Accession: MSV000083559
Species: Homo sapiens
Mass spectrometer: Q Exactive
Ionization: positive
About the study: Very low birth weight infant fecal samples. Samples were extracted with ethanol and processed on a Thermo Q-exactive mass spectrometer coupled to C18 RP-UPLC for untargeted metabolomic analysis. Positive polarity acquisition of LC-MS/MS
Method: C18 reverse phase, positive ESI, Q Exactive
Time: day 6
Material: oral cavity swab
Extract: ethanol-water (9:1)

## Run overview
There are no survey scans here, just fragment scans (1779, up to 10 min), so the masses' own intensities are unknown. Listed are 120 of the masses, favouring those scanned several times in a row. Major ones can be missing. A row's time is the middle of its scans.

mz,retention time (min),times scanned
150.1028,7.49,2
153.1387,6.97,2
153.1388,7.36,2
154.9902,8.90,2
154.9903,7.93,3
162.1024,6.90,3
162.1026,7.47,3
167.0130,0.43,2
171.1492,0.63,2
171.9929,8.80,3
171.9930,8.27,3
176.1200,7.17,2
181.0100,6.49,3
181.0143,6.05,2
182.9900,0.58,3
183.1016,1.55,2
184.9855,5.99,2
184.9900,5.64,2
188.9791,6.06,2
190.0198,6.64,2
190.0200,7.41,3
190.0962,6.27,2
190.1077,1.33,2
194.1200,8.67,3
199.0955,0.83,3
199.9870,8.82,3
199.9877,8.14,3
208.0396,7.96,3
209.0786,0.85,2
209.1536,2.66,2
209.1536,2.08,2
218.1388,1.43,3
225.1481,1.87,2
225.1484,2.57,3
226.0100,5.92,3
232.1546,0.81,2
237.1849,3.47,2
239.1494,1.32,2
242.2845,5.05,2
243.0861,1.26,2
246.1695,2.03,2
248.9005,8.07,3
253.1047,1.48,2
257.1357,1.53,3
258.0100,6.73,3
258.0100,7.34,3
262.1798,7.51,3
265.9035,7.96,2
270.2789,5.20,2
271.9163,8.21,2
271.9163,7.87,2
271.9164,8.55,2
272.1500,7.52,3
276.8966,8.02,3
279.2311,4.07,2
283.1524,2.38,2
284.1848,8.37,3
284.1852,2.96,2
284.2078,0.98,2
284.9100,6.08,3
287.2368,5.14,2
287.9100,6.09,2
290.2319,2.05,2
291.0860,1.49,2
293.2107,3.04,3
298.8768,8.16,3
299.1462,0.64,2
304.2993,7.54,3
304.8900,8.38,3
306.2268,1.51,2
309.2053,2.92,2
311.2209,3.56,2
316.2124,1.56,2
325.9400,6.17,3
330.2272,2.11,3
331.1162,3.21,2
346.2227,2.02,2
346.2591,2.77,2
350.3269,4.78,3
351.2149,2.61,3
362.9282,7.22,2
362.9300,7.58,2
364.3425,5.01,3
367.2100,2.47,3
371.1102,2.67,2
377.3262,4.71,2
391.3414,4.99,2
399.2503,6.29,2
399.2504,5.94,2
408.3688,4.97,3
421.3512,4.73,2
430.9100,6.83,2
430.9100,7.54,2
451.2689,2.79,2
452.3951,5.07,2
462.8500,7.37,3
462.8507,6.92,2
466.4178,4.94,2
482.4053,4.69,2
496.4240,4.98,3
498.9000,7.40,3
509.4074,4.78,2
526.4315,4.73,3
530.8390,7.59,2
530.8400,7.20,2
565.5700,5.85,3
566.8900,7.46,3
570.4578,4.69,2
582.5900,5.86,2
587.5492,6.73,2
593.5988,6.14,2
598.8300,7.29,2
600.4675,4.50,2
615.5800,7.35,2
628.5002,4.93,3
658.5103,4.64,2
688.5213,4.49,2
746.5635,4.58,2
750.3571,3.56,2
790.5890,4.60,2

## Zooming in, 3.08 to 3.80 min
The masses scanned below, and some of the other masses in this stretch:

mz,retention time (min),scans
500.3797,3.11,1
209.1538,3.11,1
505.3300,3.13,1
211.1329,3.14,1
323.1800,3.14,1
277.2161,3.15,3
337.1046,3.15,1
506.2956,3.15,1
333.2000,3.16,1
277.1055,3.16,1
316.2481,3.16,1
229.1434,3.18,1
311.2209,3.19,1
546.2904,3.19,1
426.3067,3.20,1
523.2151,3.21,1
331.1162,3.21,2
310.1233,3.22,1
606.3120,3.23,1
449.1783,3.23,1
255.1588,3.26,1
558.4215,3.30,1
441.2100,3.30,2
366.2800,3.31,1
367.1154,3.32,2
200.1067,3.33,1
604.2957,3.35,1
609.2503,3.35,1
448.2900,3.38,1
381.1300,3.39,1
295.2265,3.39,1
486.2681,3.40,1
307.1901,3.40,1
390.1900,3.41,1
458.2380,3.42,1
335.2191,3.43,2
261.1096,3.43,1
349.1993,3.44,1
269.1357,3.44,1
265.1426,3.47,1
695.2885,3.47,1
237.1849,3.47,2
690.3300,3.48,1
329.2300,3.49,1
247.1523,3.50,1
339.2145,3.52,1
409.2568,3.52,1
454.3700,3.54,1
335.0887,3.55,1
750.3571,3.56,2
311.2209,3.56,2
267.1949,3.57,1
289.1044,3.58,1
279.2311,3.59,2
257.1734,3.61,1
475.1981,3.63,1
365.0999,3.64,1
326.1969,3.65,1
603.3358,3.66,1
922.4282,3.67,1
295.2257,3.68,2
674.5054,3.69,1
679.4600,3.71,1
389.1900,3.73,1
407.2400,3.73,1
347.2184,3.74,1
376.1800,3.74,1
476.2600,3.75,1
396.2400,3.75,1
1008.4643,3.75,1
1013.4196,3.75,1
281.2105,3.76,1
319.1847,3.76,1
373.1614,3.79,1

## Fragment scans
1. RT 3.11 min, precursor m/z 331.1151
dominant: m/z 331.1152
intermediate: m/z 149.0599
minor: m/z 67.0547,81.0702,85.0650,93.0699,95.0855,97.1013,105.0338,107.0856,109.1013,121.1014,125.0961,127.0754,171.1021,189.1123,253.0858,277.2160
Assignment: Tentative composition C18H19O6+. This scan alone may not settle the call. Confidence 0.66.
Peaks:
  m/z 331.1152 C18H19O6+ (precursor)
  m/z 253.0858 C16H13O3+
  m/z 149.0599 C9H9O2+
  m/z 127.0754 C7H11O2+
  m/z 125.0961 C8H13O+
  m/z 121.1014 C9H13+
  m/z 109.1013 C8H13+
  m/z 107.0856 C8H11+
  m/z 105.0338 C7H5O+
  m/z 97.1013 C7H13+
  m/z 95.0855 C7H11+
  m/z 93.0699 C7H9+
  m/z 85.0650 C5H9O+
  m/z 81.0702 C6H9+
  m/z 67.0547 C5H7+

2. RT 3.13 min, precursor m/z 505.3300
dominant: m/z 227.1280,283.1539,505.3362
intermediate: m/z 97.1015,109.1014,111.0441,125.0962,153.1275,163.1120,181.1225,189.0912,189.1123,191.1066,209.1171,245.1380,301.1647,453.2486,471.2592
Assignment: [M+Na]+ of C24H50O9; best candidate, uncertain: PPG (8), CC(O)COC(C)COC(C)COC(C)COC(C)COC(C)COC(C)COC(C)CO. This ion alone may not settle the call. Confidence 0.52.
Peaks:
  m/z 505.3362 C24H50NaO9+ (precursor)
  m/z 301.1647 C13H26NaO6+
  m/z 227.1280 C12H19O4+
  m/z 209.1171 C12H17O3+
  m/z 191.1066 C12H15O2+
  m/z 189.1123 C9H17O4+
  m/z 189.0912 C12H13O2+
  m/z 181.1225 C11H17O2+
  m/z 163.1120 C11H15O+
  m/z 153.1275 C10H17O+
  m/z 125.0962 C8H13O+
  m/z 111.0441 C6H7O2+
  m/z 109.1014 C8H13+
  m/z 97.1015 C7H13+

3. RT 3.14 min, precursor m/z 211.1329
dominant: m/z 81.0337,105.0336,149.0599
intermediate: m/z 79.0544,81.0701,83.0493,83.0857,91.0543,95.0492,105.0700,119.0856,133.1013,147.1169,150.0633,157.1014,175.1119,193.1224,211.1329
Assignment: Ion formula C12H19O3+; adduct and structure open. This scan alone may not settle the call. Confidence 0.97.
Peaks:
  m/z 211.1329 C12H19O3+ (precursor)
  m/z 193.1224 C12H17O2+
  m/z 175.1119 C12H15O+
  m/z 157.1014 C12H13+
  m/z 149.0599 C9H9O2+
  m/z 147.1169 C11H15+
  m/z 133.1013 C10H13+
  m/z 119.0856 C9H11+
  m/z 105.0700 C8H9+
  m/z 105.0336 C7H5O+
  m/z 95.0492 C6H7O+
  m/z 91.0543 C7H7+
  m/z 83.0857 C6H11+
  m/z 83.0493 C5H7O+
  m/z 81.0701 C6H9+
  m/z 81.0337 C5H5O+
  m/z 79.0544 C6H7+

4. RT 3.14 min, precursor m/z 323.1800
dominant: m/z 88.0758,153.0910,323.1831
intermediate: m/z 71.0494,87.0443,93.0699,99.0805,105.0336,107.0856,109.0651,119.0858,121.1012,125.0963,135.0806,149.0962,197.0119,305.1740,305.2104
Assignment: Small ions: 121.1012 C9H13+, 119.0858 C9H11+, 107.0856 C8H11+, 93.0699 C7H9+, 88.0758 C4H10NO+, 87.0443 C4H7O2+.

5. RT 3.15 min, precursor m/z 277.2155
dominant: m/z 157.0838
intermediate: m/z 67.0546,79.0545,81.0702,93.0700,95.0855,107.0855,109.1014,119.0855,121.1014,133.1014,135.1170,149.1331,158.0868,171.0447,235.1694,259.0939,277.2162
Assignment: Ion formula C18H29O2+; adduct and structure open. Much of the strong signal is not assigned to this ion.

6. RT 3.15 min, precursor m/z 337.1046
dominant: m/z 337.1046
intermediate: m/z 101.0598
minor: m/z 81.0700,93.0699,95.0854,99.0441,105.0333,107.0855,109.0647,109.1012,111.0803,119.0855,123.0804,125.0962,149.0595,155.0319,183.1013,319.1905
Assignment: Tentative composition C15H22KO6+. This scan alone may not settle the call. Confidence 0.84.
Peaks:
  m/z 337.1046 C15H22KO6+ (precursor)
  m/z 183.1013 C10H15O3+
  m/z 149.0595 C9H9O2+
  m/z 125.0962 C8H13O+
  m/z 123.0804 C8H11O+
  m/z 119.0855 C9H11+
  m/z 111.0803 C7H11O+
  m/z 109.1012 C8H13+
  m/z 109.0647 C7H9O+
  m/z 107.0855 C8H11+
  m/z 105.0333 C7H5O+
  m/z 101.0598 C5H9O2+
  m/z 99.0441 C5H7O2+
  m/z 95.0854 C7H11+
  m/z 93.0699 C7H9+
  m/z 81.0700 C6H9+

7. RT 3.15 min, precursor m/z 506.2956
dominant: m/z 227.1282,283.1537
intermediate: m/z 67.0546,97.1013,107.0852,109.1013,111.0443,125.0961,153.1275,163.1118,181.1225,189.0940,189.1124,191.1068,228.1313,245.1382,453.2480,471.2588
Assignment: Likely formula C24H40O10 ([M+NH4]+, ion C24H44NO10+). Confidence 0.87.
Peaks:
  m/z 471.2588 C24H39O9+
  m/z 453.2480 C24H37O8+
  m/z 283.1537 C15H23O5+
  m/z 245.1382 C12H21O5+
  m/z 227.1282 C12H19O4+
  m/z 191.1068 C12H15O2+
  m/z 189.1124 C9H17O4+
  m/z 181.1225 C11H17O2+
  m/z 163.1118 C11H15O+
  m/z 153.1275 C10H17O+
  m/z 125.0961 C8H13O+
  m/z 111.0443 C6H7O2+
  m/z 109.1013 C8H13+
  m/z 107.0852 C8H11+
  m/z 97.1013 C7H13+
  m/z 67.0546 C5H7+

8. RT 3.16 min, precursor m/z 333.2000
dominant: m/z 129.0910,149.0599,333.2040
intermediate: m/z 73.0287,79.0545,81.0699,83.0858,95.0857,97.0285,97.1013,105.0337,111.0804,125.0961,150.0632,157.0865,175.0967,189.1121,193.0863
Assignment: Small ions: 97.1013 C7H13+, 95.0857 C7H11+, 83.0858 C6H11+, 81.0699 C6H9+, 79.0545 C6H7+, 73.0287 C3H5O2+.

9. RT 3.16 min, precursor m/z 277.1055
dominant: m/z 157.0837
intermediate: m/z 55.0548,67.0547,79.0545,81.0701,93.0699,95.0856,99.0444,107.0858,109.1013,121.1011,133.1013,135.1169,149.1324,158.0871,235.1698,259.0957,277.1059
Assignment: Likely formula C13H18O5 ([M+Na]+, ion C13H18NaO5+). Confidence 0.84.
Peaks:
  m/z 277.1059 C13H18NaO5+ (precursor)
  m/z 259.0957 C13H16NaO4+
  m/z 157.0837 C6H14NaO3+
  m/z 149.1324 C11H17+
  m/z 135.1169 C10H15+
  m/z 133.1013 C10H13+
  m/z 121.1011 C9H13+
  m/z 109.1013 C8H13+
  m/z 107.0858 C8H11+
  m/z 99.0444 C5H7O2+
  m/z 95.0856 C7H11+
  m/z 93.0699 C7H9+
  m/z 81.0701 C6H9+
  m/z 79.0545 C6H7+
  m/z 67.0547 C5H7+
  m/z 55.0548 C4H7+

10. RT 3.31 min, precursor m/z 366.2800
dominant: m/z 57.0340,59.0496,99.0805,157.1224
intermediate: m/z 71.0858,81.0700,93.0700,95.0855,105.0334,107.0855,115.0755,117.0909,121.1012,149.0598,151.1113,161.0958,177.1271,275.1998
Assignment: Small ions: 121.1012 C9H13+, 107.0855 C8H11+, 95.0855 C7H11+, 93.0700 C7H9+, 81.0700 C6H9+, 71.0858 C5H11+, 59.0496 C3H7O+, 57.0340 C3H5O+.

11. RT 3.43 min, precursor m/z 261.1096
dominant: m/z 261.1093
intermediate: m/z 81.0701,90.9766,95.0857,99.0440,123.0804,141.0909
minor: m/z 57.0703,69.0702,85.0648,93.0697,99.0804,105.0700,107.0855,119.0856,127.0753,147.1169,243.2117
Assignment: Likely formula C13H18O4 ([M+Na]+, ion C13H18NaO4+). Confidence 0.82.
Peaks:
  m/z 261.1093 C13H18NaO4+ (precursor)
  m/z 147.1169 C11H15+
  m/z 141.0909 C8H13O2+
  m/z 127.0753 C7H11O2+
  m/z 123.0804 C8H11O+
  m/z 119.0856 C9H11+
  m/z 107.0855 C8H11+
  m/z 105.0700 C8H9+
  m/z 99.0804 C6H11O+
  m/z 99.0440 C5H7O2+
  m/z 95.0857 C7H11+
  m/z 93.0697 C7H9+
  m/z 85.0648 C5H9O+
  m/z 81.0701 C6H9+
  m/z 69.0702 C5H9+
  m/z 57.0703 C4H9+

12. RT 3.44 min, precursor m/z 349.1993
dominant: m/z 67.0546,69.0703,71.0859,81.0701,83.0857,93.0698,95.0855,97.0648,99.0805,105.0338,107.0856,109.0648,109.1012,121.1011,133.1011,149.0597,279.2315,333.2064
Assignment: Tentative composition C20H29O5+. This scan alone may not settle the call. Confidence 0.72.
Peaks:
  m/z 149.0597 C9H9O2+
  m/z 133.1011 C10H13+
  m/z 121.1011 C9H13+
  m/z 109.1012 C8H13+
  m/z 109.0648 C7H9O+
  m/z 107.0856 C8H11+
  m/z 105.0338 C7H5O+
  m/z 99.0805 C6H11O+
  m/z 97.0648 C6H9O+
  m/z 95.0855 C7H11+
  m/z 93.0698 C7H9+
  m/z 83.0857 C6H11+
  m/z 81.0701 C6H9+
  m/z 71.0859 C5H11+
  m/z 69.0703 C5H9+
  m/z 67.0546 C5H7+

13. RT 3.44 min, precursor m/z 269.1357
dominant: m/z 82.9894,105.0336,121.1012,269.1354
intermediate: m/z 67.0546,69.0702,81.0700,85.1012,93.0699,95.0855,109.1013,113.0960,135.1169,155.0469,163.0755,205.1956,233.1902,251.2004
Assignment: Small ions: 109.1013 C8H13+, 95.0855 C7H11+, 93.0699 C7H9+, 85.1012 C6H13+, 81.0700 C6H9+, 69.0702 C5H9+, 67.0546 C5H7+.

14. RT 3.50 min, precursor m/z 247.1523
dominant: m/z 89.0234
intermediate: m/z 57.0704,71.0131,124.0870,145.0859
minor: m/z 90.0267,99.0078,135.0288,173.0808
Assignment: [M+H]+ of C12H22O5; best candidate, uncertain: dibutyl (s)-malate, CCCCOC(=O)CC(O)C(=O)OCCCC. Confidence 0.67. Class: Hydroxy acids and derivatives.
Ranked candidates for C12H22O5 [M+H]+:
  dibutyl (s)-malate, CCCCOC(=O)CC(O)C(=O)OCCCC, p=67%
  not listed, p=33%
Peaks:
  m/z 145.0859 C7H13O3+
  m/z 89.0234 C3H5O3+
  m/z 71.0131 C3H3O2+
  m/z 57.0704 C4H9+

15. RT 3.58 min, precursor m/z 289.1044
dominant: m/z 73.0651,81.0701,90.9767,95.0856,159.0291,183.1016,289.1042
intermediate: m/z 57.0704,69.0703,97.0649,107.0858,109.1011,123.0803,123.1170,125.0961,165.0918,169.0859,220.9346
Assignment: Small ions: 123.1170 C9H15+, 109.1011 C8H13+, 107.0858 C8H11+, 95.0856 C7H11+, 81.0701 C6H9+, 69.0703 C5H9+, 57.0704 C4H9+.

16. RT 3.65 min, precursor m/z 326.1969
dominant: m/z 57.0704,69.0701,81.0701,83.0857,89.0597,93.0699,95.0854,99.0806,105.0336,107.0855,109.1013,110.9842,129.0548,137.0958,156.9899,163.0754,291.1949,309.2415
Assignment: Tentative composition C17H28NO5+. This spectrum alone may not be enough to confirm it. Confidence 0.54.
Peaks:
  m/z 163.0754 C10H11O2+
  m/z 137.0958 C9H13O+
  m/z 129.0548 C6H9O3+
  m/z 109.1013 C8H13+
  m/z 107.0855 C8H11+
  m/z 105.0336 C7H5O+
  m/z 99.0806 C6H11O+
  m/z 95.0854 C7H11+
  m/z 93.0699 C7H9+
  m/z 83.0857 C6H11+
  m/z 81.0701 C6H9+
  m/z 69.0701 C5H9+
  m/z 57.0704 C4H9+

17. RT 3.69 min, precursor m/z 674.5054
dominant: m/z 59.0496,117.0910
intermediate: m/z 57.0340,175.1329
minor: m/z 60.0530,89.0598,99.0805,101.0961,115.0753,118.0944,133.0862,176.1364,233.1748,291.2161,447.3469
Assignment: PPG (11), CC(O)COC(C)COC(C)COC(C)COC(C)COC(C)COC(C)COC(C)COC(C)COC(C)COC(C)CO; C33H68O12, [M+NH4]+. No standard was run. Confidence 0.94. Class: Organooxygen compounds.
Ranked candidates for C33H68O12 [M+NH4]+:
  PPG (11), CC(O)COC(C)COC(C)COC(C)COC(C)COC(C)COC(C)COC(C)COC(C)COC(C)COC(C)CO, p=94%
  not listed, p=6%
Peaks:
  m/z 233.1748 C12H25O4+
  m/z 175.1329 C9H19O3+
  m/z 117.0910 C6H13O2+
  m/z 115.0753 C6H11O2+
  m/z 59.0496 C3H7O+
  m/z 57.0340 C3H5O+

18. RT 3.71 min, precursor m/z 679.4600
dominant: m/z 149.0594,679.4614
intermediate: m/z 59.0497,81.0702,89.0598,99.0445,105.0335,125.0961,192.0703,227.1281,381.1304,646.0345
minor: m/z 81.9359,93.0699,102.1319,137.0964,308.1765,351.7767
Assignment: Appears at about the same time as scan 17, and the two masses fit one molecule, C33H68O12, as [M+NH4]+ there and [M+Na]+ here. Likely PPG (11), CC(O)COC(C)COC(C)COC(C)COC(C)COC(C)COC(C)COC(C)COC(C)COC(C)COC(C)CO (C33H68O12, [M+Na]+). Confidence 0.81. Class: Organooxygen compounds. This ion alone may not settle the call.
Peaks:
  m/z 679.4614 C33H68NaO12+ (precursor)
  m/z 227.1281 C12H19O4+
  m/z 149.0594 C9H9O2+
  m/z 137.0964 C9H13O+
  m/z 125.0961 C8H13O+
  m/z 105.0335 C7H5O+
  m/z 99.0445 C5H7O2+
  m/z 93.0699 C7H9+
  m/z 89.0598 C4H9O2+ (*COC(C)CO)
  m/z 81.0702 C6H9+
  m/z 59.0497 C3H7O+

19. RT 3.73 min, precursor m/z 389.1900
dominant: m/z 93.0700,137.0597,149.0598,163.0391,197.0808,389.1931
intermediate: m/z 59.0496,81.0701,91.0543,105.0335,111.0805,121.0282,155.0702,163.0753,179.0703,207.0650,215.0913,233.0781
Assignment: Tentative composition C20H30NaO6+. This scan alone may not settle the call. Confidence 0.72.
Peaks:
  m/z 389.1931 C20H30NaO6+ (precursor)
  m/z 233.0781 C11H14NaO4+
  m/z 215.0913 C10H15O5+
  m/z 207.0650 C11H11O4+
  m/z 197.0808 C10H13O4+
  m/z 179.0703 C10H11O3+
  m/z 163.0753 C10H11O2+
  m/z 163.0391 C9H7O3+
  m/z 155.0702 C8H11O3+
  m/z 149.0598 C9H9O2+
  m/z 137.0597 C8H9O2+
  m/z 121.0282 C7H5O2+
  m/z 111.0805 C7H11O+
  m/z 105.0335 C7H5O+
  m/z 93.0700 C7H9+
  m/z 91.0543 C7H7+
  m/z 81.0701 C6H9+
  m/z 59.0496 C3H7O+

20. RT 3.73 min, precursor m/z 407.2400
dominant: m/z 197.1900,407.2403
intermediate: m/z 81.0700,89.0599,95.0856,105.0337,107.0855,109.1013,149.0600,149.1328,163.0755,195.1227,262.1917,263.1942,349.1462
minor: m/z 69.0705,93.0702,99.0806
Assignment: Tentative composition C21H36NaO6+. Confidence 0.64.
Peaks:
  m/z 407.2403 C21H36NaO6+ (precursor)
  m/z 197.1900 C13H25O+
  m/z 195.1227 C8H19O5+
  m/z 163.0755 C10H11O2+
  m/z 149.1328 C11H17+
  m/z 149.0600 C9H9O2+
  m/z 109.1013 C8H13+
  m/z 107.0855 C8H11+
  m/z 105.0337 C7H5O+
  m/z 99.0806 C6H11O+
  m/z 95.0856 C7H11+
  m/z 93.0702 C7H9+
  m/z 81.0700 C6H9+
  m/z 69.0705 C5H9+

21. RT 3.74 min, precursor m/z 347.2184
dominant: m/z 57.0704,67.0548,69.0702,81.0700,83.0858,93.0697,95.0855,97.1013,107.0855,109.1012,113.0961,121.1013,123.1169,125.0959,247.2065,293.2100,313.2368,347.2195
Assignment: Likely formula C19H32O4 ([M+Na]+, ion C19H32NaO4+). This scan alone may not settle the call. Confidence 0.75.
Peaks:
  m/z 347.2195 C19H32NaO4+ (precursor)
  m/z 247.2065 C17H27O+
  m/z 125.0959 C8H13O+
  m/z 123.1169 C9H15+
  m/z 121.1013 C9H13+
  m/z 113.0961 C7H13O+
  m/z 109.1012 C8H13+
  m/z 107.0855 C8H11+
  m/z 97.1013 C7H13+
  m/z 95.0855 C7H11+
  m/z 93.0697 C7H9+
  m/z 83.0858 C6H11+
  m/z 81.0700 C6H9+
  m/z 69.0702 C5H9+
  m/z 67.0548 C5H7+
  m/z 57.0704 C4H9+

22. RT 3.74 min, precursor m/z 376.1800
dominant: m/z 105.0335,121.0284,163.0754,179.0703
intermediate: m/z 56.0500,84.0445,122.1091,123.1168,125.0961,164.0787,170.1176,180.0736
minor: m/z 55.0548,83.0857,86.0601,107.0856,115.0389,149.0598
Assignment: Small ions: 123.1168 C9H15+, 84.0445 C4H6NO+, 56.0500 C3H6N+.

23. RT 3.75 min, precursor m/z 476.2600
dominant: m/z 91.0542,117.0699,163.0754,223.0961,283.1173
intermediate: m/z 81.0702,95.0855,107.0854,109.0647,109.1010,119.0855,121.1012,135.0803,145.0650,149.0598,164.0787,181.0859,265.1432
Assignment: Small ions: 121.1012 C9H13+, 119.0855 C9H11+, 117.0699 C9H9+, 109.1010 C8H13+, 107.0854 C8H11+, 95.0855 C7H11+, 91.0542 C7H7+, 81.0702 C6H9+. Commonly read as 91.0542 (benzyl or tropylium), though other structures fit.

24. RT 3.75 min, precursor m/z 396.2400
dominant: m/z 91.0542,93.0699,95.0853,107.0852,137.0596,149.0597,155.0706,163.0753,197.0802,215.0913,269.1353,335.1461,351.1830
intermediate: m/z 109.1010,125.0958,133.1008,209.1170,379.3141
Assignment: Ranked ion formulas (unconfirmed): C21H34NO6+ 0.20. Mass differences fit C2H7N to 351.1830. Small ions: 109.1010 C8H13+, 95.0853 C7H11+, 93.0699 C7H9+, 91.0542 C7H7+. Commonly read as 91.0542 (benzyl or tropylium), though other structures fit.

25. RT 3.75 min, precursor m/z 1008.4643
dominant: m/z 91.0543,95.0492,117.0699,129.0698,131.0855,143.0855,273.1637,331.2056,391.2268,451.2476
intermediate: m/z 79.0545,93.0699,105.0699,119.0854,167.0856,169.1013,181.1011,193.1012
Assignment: Small ions: 169.1013 C13H13+, 143.0855 C11H11+, 131.0855 C10H11+, 129.0698 C10H9+, 119.0854 C9H11+, 117.0699 C9H9+, 105.0699 C8H9+, 93.0699 C7H9+, 91.0543 C7H7+, 79.0545 C6H7+. Commonly read as 91.0543 (benzyl or tropylium), though other structures fit.

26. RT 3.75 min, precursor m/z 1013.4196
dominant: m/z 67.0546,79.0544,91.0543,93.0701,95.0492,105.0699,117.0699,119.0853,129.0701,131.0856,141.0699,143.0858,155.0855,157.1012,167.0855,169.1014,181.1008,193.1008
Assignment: Small ions: 169.1014 C13H13+, 157.1012 C12H13+, 155.0855 C12H11+, 143.0858 C11H11+, 141.0699 C11H9+, 131.0856 C10H11+, 129.0701 C10H9+, 119.0853 C9H11+, 117.0699 C9H9+, 105.0699 C8H9+, 93.0701 C7H9+, 91.0543 C7H7+, 79.0544 C6H7+, 67.0546 C5H7+. Commonly read as 91.0543 (benzyl or tropylium), though other structures fit.

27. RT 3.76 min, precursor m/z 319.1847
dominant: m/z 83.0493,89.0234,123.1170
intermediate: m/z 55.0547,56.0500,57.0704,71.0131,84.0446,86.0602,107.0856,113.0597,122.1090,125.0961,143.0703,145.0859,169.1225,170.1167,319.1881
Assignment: Tentative composition C14H27N2O6+. This ion alone may not settle the call. Confidence 0.69.
Peaks:
  m/z 319.1881 C14H27N2O6+ (precursor)
  m/z 170.1167 C9H16NO2+
  m/z 169.1225 C10H17O2+
  m/z 145.0859 C7H13O3+
  m/z 143.0703 C7H11O3+
  m/z 125.0961 C8H13O+
  m/z 123.1170 C9H15+
  m/z 113.0597 C6H9O2+
  m/z 107.0856 C8H11+
  m/z 89.0234 C3H5O3+
  m/z 86.0602 C4H8NO+
  m/z 84.0446 C4H6NO+
  m/z 83.0493 C5H7O+
  m/z 71.0131 C3H3O2+
  m/z 57.0704 C4H9+
  m/z 56.0500 C3H6N+
  m/z 55.0547 C4H7+

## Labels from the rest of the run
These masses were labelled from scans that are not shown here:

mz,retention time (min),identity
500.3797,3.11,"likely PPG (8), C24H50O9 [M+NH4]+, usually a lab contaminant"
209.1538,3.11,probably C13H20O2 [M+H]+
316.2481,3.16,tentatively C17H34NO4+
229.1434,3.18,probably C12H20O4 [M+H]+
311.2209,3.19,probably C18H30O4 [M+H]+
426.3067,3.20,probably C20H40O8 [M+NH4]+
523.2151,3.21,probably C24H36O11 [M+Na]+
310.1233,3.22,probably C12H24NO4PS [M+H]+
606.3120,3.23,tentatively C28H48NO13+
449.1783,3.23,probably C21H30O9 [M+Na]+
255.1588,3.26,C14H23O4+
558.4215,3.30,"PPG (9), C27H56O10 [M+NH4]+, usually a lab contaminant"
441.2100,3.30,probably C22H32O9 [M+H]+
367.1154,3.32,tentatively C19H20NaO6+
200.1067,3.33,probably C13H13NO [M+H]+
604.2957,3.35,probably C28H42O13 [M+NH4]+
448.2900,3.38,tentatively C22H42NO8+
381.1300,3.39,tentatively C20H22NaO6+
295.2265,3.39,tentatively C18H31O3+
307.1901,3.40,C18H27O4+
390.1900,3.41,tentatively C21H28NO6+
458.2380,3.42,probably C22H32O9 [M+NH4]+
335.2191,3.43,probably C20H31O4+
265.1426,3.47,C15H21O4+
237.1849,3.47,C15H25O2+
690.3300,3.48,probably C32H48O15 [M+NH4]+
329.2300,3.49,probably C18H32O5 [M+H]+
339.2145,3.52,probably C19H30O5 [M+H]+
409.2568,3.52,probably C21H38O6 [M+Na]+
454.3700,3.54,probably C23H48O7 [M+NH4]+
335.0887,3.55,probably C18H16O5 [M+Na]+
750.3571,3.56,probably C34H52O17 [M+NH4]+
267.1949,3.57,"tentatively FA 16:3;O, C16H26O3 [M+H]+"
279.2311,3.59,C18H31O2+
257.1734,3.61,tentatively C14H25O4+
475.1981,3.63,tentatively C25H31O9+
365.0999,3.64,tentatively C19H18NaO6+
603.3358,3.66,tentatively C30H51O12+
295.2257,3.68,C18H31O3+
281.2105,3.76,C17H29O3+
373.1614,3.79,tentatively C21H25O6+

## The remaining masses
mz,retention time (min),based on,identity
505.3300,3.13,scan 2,"tentatively PPG (8), C24H50O9 [M+Na]+, usually a lab contaminant"
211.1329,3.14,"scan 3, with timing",probably [M+H-H2O]+ of the molecule that gives 229.1434 (C12H20O4)
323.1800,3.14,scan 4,unknown
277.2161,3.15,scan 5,probably C18H29O2+ (the spectrum may be mixed)
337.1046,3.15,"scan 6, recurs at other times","tentatively C15H22KO6+ (perhaps background, or a peak's tail)"
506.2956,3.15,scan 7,probably C24H40O10 [M+NH4]+
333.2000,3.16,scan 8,unknown
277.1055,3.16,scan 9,probably C13H18O5 [M+Na]+
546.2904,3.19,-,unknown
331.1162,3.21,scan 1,tentatively C18H19O6+
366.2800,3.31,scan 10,unknown
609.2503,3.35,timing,probably [M+Na]+ of the molecule that gives 604.2957 (C28H42O13)
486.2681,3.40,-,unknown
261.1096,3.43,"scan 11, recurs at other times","probably C13H18O4 [M+Na]+ (perhaps background, or a peak's tail)"
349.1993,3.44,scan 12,tentatively C20H29O5+
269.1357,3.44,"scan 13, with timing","probably [M+Na]+ of the molecule that gives 247.1523 (tentatively dibutyl (s)-malate), usually a lab contaminant"
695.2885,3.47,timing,probably [M+Na]+ of the molecule that gives 690.3300 (C32H48O15)
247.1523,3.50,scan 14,"tentatively dibutyl (s)-malate, C12H22O5 [M+H]+, usually a lab contaminant"
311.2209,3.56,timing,probably [M+H-H2O]+ of the molecule that gives 329.2300 (C18H32O5)
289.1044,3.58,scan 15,unknown
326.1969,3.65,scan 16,tentatively C17H28NO5+
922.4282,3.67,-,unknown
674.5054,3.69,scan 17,"PPG (11), C33H68O12 [M+NH4]+, usually a lab contaminant"
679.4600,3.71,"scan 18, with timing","probably [M+Na]+ of the molecule that gives 674.5054 (PPG (11)), usually a lab contaminant"
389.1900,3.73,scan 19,tentatively C20H30NaO6+
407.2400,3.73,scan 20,tentatively C21H36NaO6+
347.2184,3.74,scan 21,probably C19H32O4 [M+Na]+
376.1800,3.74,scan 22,unknown
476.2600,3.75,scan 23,unknown
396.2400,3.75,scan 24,unknown
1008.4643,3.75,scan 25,unknown
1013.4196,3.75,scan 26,unknown
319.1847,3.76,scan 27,tentatively C14H27N2O6+

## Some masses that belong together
- At 3.18 min, 2 masses probably come from one molecule, C12H20O4: 229.1434 [M+H]+ and 211.1329 [M+H-H2O]+.
- At 3.35 min, 2 masses probably come from one molecule, C28H42O13: 604.2957 [M+NH4]+ and 609.2503 [M+Na]+.
- At 3.48 min, 2 masses probably come from one molecule, C32H48O15: 690.3300 [M+NH4]+ and 695.2885 [M+Na]+.
- At 3.49 min, 2 masses probably come from one molecule, C18H32O5: 329.2300 [M+H]+ and 311.2209 [M+H-H2O]+.
- At 3.50 min, 2 masses probably come from one molecule, tentatively dibutyl (s)-malate (C12H22O5), usually a lab contaminant: 247.1523 [M+H]+ and 269.1357 [M+Na]+.
- At 3.69 min, 2 masses probably come from one molecule, PPG (11) (C33H68O12), usually a lab contaminant: 674.5054 [M+NH4]+ and 679.4600 [M+Na]+.